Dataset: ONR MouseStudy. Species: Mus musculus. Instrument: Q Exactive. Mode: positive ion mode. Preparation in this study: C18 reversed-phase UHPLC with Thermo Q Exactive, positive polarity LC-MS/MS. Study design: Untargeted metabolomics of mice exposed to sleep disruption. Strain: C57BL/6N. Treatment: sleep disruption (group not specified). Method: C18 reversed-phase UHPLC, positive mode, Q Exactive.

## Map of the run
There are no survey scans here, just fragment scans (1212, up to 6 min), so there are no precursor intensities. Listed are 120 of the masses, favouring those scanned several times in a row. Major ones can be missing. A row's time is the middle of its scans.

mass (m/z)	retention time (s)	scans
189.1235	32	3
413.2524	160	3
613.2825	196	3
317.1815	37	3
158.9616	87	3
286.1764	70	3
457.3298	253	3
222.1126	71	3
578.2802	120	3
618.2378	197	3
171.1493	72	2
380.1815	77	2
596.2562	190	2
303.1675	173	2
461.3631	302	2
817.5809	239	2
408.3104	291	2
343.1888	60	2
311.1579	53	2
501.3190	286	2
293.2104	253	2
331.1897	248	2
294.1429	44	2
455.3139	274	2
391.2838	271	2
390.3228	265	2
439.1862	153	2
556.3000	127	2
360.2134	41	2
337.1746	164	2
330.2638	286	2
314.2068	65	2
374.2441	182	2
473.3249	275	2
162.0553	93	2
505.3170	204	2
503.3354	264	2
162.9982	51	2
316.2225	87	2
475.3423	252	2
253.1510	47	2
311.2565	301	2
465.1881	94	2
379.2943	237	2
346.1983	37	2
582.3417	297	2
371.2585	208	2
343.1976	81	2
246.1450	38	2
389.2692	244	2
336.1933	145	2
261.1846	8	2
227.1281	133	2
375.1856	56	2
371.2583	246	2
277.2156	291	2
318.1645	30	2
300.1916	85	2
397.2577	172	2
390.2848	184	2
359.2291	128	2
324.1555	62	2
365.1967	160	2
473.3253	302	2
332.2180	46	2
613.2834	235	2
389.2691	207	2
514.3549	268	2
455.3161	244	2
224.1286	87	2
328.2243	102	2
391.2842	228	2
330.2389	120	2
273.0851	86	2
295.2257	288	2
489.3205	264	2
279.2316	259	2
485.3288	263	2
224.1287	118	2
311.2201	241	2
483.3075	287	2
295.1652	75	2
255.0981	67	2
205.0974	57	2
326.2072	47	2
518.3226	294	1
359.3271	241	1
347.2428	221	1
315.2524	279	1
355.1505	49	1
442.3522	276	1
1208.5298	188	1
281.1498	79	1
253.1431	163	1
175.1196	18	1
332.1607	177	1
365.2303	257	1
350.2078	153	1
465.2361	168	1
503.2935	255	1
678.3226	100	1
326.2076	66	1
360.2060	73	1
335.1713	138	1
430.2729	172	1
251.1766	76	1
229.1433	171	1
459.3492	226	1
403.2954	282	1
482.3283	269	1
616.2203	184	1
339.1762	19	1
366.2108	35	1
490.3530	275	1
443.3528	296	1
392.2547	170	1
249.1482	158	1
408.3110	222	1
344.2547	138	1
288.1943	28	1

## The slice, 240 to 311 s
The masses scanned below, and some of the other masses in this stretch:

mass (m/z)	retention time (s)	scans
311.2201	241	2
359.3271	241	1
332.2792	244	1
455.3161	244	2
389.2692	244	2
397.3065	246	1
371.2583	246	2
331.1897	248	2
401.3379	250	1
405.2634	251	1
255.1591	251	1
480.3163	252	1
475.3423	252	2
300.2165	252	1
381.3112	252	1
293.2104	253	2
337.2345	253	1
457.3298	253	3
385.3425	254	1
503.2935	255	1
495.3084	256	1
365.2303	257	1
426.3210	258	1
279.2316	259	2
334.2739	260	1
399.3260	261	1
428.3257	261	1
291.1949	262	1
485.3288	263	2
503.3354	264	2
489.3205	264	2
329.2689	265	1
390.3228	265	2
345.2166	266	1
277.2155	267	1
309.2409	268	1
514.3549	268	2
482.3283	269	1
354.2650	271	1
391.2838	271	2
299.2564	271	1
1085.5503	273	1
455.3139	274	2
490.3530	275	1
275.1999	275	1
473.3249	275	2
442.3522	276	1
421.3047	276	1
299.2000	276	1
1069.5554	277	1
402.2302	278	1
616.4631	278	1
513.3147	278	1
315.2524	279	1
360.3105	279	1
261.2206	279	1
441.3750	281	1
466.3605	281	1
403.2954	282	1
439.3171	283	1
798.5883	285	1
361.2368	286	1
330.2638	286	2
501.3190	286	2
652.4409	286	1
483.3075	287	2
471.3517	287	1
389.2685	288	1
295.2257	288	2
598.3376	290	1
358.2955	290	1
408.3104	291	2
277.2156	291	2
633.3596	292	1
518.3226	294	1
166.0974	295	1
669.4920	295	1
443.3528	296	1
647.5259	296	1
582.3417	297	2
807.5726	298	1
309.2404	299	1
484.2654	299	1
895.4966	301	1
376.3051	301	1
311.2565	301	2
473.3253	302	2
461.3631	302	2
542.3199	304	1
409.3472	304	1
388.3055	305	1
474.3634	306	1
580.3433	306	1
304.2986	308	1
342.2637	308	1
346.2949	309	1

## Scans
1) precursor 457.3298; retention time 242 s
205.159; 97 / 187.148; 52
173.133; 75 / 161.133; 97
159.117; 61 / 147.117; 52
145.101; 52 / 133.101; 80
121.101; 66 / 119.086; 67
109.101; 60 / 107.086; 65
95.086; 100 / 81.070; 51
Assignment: Peaks explained: 205.159 C14H21O+, 173.133 C13H17+, 161.133 C12H17+, 133.101 C10H13+, 119.086 C9H11+, 95.086 C7H11+. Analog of 3-Hydroxy-11-ursen-28,13-olide (CC1CCC23CCC4(C)C5(C)CCC6C(C)(C)C(O)CCC6(C)C5C=CC4(OC2=O)C3C1C); mass difference +1.9793, +O -CH2. That gives C29H44O4 ([M+H]+). The formula is firmer than the structure.

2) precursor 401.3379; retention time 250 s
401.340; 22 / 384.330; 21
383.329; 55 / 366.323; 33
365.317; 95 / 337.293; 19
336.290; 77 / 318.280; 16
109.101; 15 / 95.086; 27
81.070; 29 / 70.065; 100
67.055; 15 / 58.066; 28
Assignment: Assigned product ions: 383.329 C22H43N2O3+, 365.317 C22H41N2O2+, 336.290 C21H38NO2+, 81.070 C6H9+, 70.065 C4H8N+, 58.066 C3H8N+. Likely formula C22H44N2O4 ([M+H]+, ion C22H45N2O4+). Estimated probability 0.96.

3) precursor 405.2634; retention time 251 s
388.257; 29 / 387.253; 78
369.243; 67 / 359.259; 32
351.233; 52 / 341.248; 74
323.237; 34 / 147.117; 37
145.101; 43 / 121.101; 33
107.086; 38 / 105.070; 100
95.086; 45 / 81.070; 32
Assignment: Assigned ions: 387.253 C24H35O4+, 105.070 C8H9+. The ion is C24H37O5+. Estimated probability 1.00.

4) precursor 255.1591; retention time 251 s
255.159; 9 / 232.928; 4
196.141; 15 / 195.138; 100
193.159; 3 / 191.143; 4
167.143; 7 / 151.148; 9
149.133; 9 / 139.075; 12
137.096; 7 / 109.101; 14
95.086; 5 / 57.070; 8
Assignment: Peaks explained: 195.138 C12H19O2+, 139.075 C8H11O2+, 109.101 C8H13+. Likely formula C14H22O4 ([M+H]+, ion C14H23O4+). Estimated probability 0.90.

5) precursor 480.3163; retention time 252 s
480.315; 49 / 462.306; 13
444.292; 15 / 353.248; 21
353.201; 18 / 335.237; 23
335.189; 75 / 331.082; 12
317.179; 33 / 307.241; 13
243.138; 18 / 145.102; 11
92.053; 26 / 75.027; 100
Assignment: Peaks explained: 317.179 C16H29O4S+, 92.053 C3H10NS+, 75.027 C3H7S+. Likely formula C27H45NO4S ([M+H]+, ion C27H46NO4S+). Estimated probability 0.95.
Possible structures for C27H45NO4S [M+H]+ (probability): CSCCNC(=O)CCC(C)C1CCC2C3C(O)CC4CC(O)CCC4(C)C3CC(=O)C12C (in silico) (0.22); something else (0.78)

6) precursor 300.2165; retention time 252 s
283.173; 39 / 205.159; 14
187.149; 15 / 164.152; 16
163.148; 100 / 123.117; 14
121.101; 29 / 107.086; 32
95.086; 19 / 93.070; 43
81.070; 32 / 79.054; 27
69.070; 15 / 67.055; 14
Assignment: Fragment formulas: 163.148 C12H19+, 107.086 C8H11+, 93.070 C7H9+, 81.070 C6H9+. Likely formula C16H26O4 ([M+NH4]+, ion C16H30NO4+). Estimated probability 0.99.

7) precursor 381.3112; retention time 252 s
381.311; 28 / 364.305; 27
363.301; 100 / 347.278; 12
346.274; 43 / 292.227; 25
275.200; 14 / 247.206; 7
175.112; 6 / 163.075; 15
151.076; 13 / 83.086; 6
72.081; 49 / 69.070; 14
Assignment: Assigned product ions: 363.301 C22H39N2O2+, 346.274 C22H36NO2+, 292.227 C18H30NO2+, 163.075 C10H11O2+, 72.081 C4H10N+, 69.070 C5H9+. Likely formula C22H40N2O3 ([M+H]+, ion C22H41N2O3+). Estimated probability 0.95.

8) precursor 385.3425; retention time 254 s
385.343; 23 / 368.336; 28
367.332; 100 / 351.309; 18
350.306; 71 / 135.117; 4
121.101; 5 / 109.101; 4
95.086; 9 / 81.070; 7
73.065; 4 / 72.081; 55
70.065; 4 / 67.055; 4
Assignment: Assigned product ions: 367.332 C22H43N2O2+, 350.306 C22H40NO2+. Likely formula C22H44N2O3 ([M+H]+, ion C22H45N2O3+). Estimated probability 0.98.

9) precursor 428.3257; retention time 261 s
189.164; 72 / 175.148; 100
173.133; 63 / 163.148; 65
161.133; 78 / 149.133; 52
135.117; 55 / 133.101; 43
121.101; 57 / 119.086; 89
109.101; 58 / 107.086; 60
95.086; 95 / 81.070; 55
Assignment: Ion formula probably C28H43O3+. The selected precursor is its M+1 isotope peak. Estimated probability 0.57.

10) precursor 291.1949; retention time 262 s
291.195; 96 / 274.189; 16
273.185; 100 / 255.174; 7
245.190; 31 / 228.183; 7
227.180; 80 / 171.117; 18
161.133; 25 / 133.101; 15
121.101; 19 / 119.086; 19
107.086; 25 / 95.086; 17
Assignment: Peaks explained: 273.185 C18H25O2+, 245.190 C17H25O+, 227.180 C17H23+. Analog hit: 12,15-dihydroxy-7-methyl-8-oxabicyclo[11.3.0]hexadeca-2,10-dien-9-one | CC1CCCC=CC2CC(O)CC2C(O)C=CC(=O)O1 | [M+H-H2O]+ | delta +28.0313 | +C2H4. Ion formula C18H27O3+. The scaffold is a hypothesis.

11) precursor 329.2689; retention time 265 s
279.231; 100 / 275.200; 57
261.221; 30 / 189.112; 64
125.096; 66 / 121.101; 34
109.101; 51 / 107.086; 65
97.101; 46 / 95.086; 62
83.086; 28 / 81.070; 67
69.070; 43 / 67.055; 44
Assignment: Fragment formulas: 279.231 C18H31O2+, 125.096 C8H13O+, 109.101 C8H13+, 107.086 C8H11+, 95.086 C7H11+, 81.070 C6H9+. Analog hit: FA 18:1;O2 | [M+H]+ | delta +14.0157 | +CH2. So [M+H]+ of C19H36O4. The link is tentative.

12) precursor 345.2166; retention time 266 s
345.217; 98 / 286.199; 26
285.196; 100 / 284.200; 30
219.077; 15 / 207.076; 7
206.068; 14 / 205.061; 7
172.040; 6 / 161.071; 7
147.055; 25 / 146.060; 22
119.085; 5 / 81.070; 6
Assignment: Assigned ions: 285.196 C18H25N2O+, 284.200 C19H26NO+, 147.055 C8H7N2O+, 146.060 C9H8NO+. Likely formula C20H28N2O3 ([M+H]+, ion C20H29N2O3+). Estimated probability 0.85.

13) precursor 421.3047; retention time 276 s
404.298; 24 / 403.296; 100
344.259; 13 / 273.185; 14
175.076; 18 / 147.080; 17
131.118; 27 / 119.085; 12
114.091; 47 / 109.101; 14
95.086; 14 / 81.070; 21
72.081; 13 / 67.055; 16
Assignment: Assigned product ions: 403.296 C24H39N2O3+, 131.118 C6H15N2O+, 114.091 C6H12NO+. Likely formula C24H40N2O4 ([M+H]+, ion C24H41N2O4+). Estimated probability 0.82.

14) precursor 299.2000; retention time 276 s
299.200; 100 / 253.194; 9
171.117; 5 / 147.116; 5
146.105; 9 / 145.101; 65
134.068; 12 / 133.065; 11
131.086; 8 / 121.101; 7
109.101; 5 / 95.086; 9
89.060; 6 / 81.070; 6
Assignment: Fragment formulas: 145.101 C11H13+, 133.065 C9H9O+. The ion is C20H27O2+. Estimated probability 1.00.

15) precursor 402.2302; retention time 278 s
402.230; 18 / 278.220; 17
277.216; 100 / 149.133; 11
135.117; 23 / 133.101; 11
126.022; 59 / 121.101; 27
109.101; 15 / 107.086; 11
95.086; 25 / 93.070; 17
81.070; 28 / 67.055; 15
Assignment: Peaks explained: 277.216 C18H29O2+, 135.117 C10H15+, 126.022 C2H8NO3S+, 121.101 C9H13+, 95.086 C7H11+, 81.070 C6H9+. A weak lead: FA 18:3;O amide of taurine, C20H35NO5S, [M+H]+. Estimated probability 0.62.

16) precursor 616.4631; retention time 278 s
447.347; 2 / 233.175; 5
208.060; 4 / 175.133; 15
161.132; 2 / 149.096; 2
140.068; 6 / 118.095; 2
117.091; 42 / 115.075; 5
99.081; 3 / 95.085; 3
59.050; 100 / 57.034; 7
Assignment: Assigned ions: 175.133 C9H19O3+, 117.091 C6H13O2+, 59.050 C3H7O+, 57.034 C3H5O+. [M+NH4]+ of C30H62O11, probably PPG (10), CC(O)COC(C)COC(C)COC(C)COC(C)COC(C)COC(C)COC(C)COC(C)COC(C)CO. Estimated probability 0.86. Likely class: Organooxygen compounds.
Possible structures for C30H62O11 [M+NH4]+ (probability): PPG (10), CC(O)COC(C)COC(C)COC(C)COC(C)COC(C)COC(C)COC(C)COC(C)COC(C)CO (0.86); CC(O)COC(C)COC(C)COC(C)COC(C)COCC(C)OCC(C)OCC(C)OCC(C)OCC(C)O (0.04); something else (0.10)

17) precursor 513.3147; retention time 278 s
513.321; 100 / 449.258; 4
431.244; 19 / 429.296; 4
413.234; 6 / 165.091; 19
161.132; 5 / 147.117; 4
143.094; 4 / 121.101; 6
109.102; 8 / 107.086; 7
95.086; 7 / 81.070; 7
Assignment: Likely formula C29H46O6 ([M+Na]+, ion C29H46NaO6+). A better scan would help confirm this. Estimated probability 0.73.

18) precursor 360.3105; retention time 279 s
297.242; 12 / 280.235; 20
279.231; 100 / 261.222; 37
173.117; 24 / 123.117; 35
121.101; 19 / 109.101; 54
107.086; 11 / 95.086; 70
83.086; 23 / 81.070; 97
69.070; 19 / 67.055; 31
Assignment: Peaks explained: 279.231 C18H31O2+, 261.222 C18H29O+, 123.117 C9H15+, 109.101 C8H13+, 95.086 C7H11+, 81.070 C6H9+. Likely formula C20H38O4 ([M+NH4]+, ion C20H42NO4+). Estimated probability 0.88.

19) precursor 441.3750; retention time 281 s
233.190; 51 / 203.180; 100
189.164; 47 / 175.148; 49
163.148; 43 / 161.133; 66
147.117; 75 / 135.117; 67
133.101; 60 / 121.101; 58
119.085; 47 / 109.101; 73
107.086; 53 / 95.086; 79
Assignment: Fragment formulas: 203.180 C15H23+, 147.117 C11H15+, 95.086 C7H11+. The ion is C30H49O2+. Estimated probability 1.00. Likely class: Prenol lipids.

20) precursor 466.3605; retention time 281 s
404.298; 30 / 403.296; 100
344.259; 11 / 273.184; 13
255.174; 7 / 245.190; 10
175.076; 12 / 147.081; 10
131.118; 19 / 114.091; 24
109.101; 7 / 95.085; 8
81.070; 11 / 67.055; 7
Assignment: By mass alone: 109.101 C8H13+, 95.085 C7H11+, 81.070 C6H9+, 67.055 C5H7+.

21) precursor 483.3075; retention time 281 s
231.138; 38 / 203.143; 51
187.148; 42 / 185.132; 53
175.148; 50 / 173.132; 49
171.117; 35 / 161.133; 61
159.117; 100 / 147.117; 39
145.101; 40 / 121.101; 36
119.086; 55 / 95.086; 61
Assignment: Fragments: 161.133 C12H17+, 159.117 C12H15+, 119.086 C9H11+, 95.086 C7H11+. The ion is C30H43O5+. Estimated probability 0.99.

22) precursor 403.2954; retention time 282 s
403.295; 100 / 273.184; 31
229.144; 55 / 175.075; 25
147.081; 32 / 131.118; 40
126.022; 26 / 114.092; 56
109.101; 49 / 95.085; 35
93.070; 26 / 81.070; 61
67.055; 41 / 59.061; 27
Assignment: Ion formula probably C24H39N2O3+. This ion alone may not settle the call. Estimated probability 0.63.

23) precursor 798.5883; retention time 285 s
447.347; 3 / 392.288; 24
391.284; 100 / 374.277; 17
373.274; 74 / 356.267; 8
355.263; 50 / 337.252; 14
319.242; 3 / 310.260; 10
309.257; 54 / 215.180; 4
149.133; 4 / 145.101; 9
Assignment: Likely 12-Ketolithocholic acid, CC(CCC(=O)O)C1CCC2C3CCC4CC(O)CCC4(C)C3CC(=O)C12C or a close isomer (C24H38O4, [2M+NH4]+). Estimated probability 0.74. Likely class: Steroids and steroid derivatives. This ion alone may not settle the call.

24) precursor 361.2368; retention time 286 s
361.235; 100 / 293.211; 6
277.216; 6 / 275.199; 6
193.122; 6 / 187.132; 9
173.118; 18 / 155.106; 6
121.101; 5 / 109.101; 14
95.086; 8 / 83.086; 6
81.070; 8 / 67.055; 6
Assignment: Fragment formulas: 187.132 C10H19O3+, 173.118 C9H17O3+, 109.101 C8H13+, 81.070 C6H9+. Ion formula probably C22H33O4+. Estimated probability 0.78.

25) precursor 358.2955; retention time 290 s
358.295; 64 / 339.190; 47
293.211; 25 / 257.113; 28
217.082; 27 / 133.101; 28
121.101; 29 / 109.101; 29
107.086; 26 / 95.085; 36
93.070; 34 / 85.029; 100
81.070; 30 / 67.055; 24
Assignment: Fragments: 95.085 C7H11+, 93.070 C7H9+, 85.029 C4H5O2+, 81.070 C6H9+. Lipid: CAR 13:0 (C20H39NO4, [M+H]+).

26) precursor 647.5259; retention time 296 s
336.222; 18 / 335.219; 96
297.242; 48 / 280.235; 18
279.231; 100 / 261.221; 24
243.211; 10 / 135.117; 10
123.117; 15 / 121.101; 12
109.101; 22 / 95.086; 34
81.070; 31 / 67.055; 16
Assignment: By mass alone: 123.117 C9H15+, 109.101 C8H13+, 95.086 C7H11+, 81.070 C6H9+, 67.055 C5H7+.

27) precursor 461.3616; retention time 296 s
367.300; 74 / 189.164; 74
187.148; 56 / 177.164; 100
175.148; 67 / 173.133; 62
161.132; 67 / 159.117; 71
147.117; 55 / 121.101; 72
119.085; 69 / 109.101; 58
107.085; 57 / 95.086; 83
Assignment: Fragments: 367.300 C26H39O+, 189.164 C14H21+, 177.164 C13H21+, 159.117 C12H15+, 121.101 C9H13+, 95.086 C7H11+. The ion is C29H49O4+. Estimated probability 1.00.

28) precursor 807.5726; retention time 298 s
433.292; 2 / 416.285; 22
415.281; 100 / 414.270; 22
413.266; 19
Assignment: The ion is C48H80NaO8+. Estimated probability 1.00.

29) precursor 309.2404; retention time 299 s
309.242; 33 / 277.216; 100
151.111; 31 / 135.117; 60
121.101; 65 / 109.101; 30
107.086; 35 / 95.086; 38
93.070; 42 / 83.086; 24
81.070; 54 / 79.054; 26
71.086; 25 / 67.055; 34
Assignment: Peaks explained: 277.216 C18H29O2+, 121.101 C9H13+. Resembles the [M+H]+ spectrum of FA 18:3;O (m/z 295.2268); the precursor differs by +CH2. So [M+H]+ of C19H32O3. Most simply one more CH2 (methylated form or homolog), position undetermined. The formula is firmer than the structure.

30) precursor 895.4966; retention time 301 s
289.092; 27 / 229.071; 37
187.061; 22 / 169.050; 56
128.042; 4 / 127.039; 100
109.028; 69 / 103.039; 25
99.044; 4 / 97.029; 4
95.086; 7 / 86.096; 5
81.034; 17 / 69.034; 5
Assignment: Peaks explained: 127.039 C6H7O3+, 109.028 C6H5O2+. The ion is C47H75O16+. Estimated probability 0.96.

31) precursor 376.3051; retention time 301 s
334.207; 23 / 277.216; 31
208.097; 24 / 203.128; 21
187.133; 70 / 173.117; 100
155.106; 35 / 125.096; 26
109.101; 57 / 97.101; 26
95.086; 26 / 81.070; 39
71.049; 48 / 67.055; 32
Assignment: Peaks explained: 187.133 C10H19O3+, 173.117 C9H17O3+, 109.101 C8H13+, 71.049 C4H7O+. Likely formula C20H38O5 ([M+NH4]+, ion C20H42NO5+). Estimated probability 0.87.

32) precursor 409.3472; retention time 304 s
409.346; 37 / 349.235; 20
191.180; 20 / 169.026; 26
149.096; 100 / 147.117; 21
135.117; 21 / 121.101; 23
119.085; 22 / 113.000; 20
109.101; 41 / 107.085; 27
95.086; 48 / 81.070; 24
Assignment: Assigned product ions: 149.096 C10H13O+, 95.086 C7H11+. Ion formula probably C29H45O+. Estimated probability 0.74.

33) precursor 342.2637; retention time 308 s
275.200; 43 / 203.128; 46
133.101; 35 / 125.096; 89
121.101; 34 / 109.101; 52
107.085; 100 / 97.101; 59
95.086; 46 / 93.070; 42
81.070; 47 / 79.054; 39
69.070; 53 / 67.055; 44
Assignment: Fragments: 125.096 C8H13O+, 107.085 C8H11+, 97.101 C7H13+. Likely formula C19H32O4 ([M+NH4]+, ion C19H36NO4+). Estimated probability 0.92.

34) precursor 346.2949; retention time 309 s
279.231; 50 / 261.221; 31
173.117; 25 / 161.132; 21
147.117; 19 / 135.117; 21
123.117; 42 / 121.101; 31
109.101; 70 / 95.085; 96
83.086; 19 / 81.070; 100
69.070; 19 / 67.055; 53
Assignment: Assigned ions: 95.085 C7H11+, 81.070 C6H9+. Likely formula C19H36O4 ([M+NH4]+, ion C19H40NO4+). Estimated probability 0.94.

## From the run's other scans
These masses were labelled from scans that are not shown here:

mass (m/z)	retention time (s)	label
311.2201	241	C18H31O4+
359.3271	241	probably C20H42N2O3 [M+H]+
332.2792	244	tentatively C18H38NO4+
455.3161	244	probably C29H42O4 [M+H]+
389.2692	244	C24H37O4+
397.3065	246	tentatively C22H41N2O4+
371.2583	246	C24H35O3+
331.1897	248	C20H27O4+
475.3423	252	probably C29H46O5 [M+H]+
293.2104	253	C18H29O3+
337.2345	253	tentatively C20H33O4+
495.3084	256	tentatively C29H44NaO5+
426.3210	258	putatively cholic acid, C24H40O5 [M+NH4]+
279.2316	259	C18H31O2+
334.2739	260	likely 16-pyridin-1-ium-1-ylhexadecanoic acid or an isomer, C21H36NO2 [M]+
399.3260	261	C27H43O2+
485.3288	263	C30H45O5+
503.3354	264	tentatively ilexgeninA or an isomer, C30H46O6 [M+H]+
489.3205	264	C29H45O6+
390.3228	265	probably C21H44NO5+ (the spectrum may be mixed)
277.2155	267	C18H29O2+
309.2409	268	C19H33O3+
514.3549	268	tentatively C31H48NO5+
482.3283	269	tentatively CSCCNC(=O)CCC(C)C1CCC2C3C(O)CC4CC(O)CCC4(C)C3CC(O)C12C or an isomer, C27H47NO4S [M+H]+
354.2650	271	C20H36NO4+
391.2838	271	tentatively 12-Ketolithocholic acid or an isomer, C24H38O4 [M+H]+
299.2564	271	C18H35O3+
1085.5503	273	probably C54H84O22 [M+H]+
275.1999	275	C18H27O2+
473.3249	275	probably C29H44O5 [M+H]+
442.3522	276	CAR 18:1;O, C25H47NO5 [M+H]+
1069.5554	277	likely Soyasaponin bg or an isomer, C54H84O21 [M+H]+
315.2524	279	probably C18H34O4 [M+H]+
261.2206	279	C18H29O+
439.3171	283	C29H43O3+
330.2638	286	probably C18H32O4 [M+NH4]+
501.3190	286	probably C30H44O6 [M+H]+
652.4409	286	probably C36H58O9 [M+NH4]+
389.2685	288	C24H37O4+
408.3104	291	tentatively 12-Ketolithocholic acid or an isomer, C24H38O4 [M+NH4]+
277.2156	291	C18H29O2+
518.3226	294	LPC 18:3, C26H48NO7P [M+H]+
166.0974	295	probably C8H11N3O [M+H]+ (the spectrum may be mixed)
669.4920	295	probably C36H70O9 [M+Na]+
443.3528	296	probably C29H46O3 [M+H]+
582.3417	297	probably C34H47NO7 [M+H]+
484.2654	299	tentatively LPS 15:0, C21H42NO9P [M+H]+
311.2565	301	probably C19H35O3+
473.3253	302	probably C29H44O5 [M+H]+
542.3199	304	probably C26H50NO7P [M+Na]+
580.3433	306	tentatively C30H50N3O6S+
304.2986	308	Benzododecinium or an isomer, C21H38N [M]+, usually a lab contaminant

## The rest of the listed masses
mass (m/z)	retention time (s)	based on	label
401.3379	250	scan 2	probably C22H44N2O4 [M+H]+
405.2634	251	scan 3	C24H37O5+
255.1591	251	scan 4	probably C14H22O4 [M+H]+
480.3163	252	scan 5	probably C27H45NO4S [M+H]+
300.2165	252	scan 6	probably C16H26O4 [M+NH4]+
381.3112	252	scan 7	probably C22H40N2O3 [M+H]+
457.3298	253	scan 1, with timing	probably [M+H-H2O]+ of the molecule that gives 475.3423 (C29H46O5)
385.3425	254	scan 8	probably C22H44N2O3 [M+H]+
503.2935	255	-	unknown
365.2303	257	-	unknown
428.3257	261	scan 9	perhaps an isotope peak of C28H43O3+
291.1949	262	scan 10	C18H27O3+
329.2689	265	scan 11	probably C19H36O4 [M+H]+
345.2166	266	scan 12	probably C20H28N2O3 [M+H]+
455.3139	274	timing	probably [M+H-H2O]+ of the molecule that gives 473.3249 (C29H44O5)
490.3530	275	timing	probably [M+NH4]+ of the molecule that gives 473.3249 (C29H44O5)
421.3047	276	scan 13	probably C24H40N2O4 [M+H]+
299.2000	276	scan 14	C20H27O2+
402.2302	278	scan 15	tentatively FA 18:3;O amide of taurine, C20H35NO5S [M+H]+
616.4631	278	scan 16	likely PPG (10), C30H62O11 [M+NH4]+, usually a lab contaminant
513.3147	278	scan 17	probably C29H46O6 [M+Na]+
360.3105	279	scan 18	probably C20H38O4 [M+NH4]+
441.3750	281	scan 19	C30H49O2+
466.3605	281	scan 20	unknown
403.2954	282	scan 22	tentatively C24H39N2O3+
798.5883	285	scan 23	likely 12-Ketolithocholic acid or an isomer, C24H38O4 [2M+NH4]+
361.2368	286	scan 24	tentatively C22H33O4+
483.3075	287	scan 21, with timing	probably [M+H-H2O]+ of the molecule that gives 501.3190 (C30H44O6)
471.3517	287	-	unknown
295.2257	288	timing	probably [M+H-H2O]+ of the molecule that gives 330.2638 (C18H32O4)
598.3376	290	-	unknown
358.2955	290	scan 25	CAR 13:0, C20H39NO4 [M+H]+
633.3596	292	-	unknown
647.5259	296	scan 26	unknown
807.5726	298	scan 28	C48H80NaO8+
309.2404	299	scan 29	probably C19H32O3 [M+H]+
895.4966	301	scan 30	C47H75O16+
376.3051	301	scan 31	probably C20H38O5 [M+NH4]+
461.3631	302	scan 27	C29H49O4+
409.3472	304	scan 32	tentatively C29H45O+
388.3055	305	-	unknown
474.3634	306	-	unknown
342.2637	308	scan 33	probably C19H32O4 [M+NH4]+
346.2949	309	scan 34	probably C19H36O4 [M+NH4]+

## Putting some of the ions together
- At 252 s, 2 masses probably come from one molecule, C29H46O5: 475.3423 [M+H]+ and 457.3298 [M+H-H2O]+.
- At 275 s, 3 masses probably come from one molecule, C29H44O5: 473.3249 [M+H]+, 490.3530 [M+NH4]+ and 455.3139 [M+H-H2O]+.
- At 286 s, 2 masses probably come from one molecule, C18H32O4: 330.2638 [M+NH4]+ and 295.2257 [M+H-H2O]+.
- At 286 s, 2 masses probably come from one molecule, C30H44O6: 501.3190 [M+H]+ and 483.3075 [M+H-H2O]+.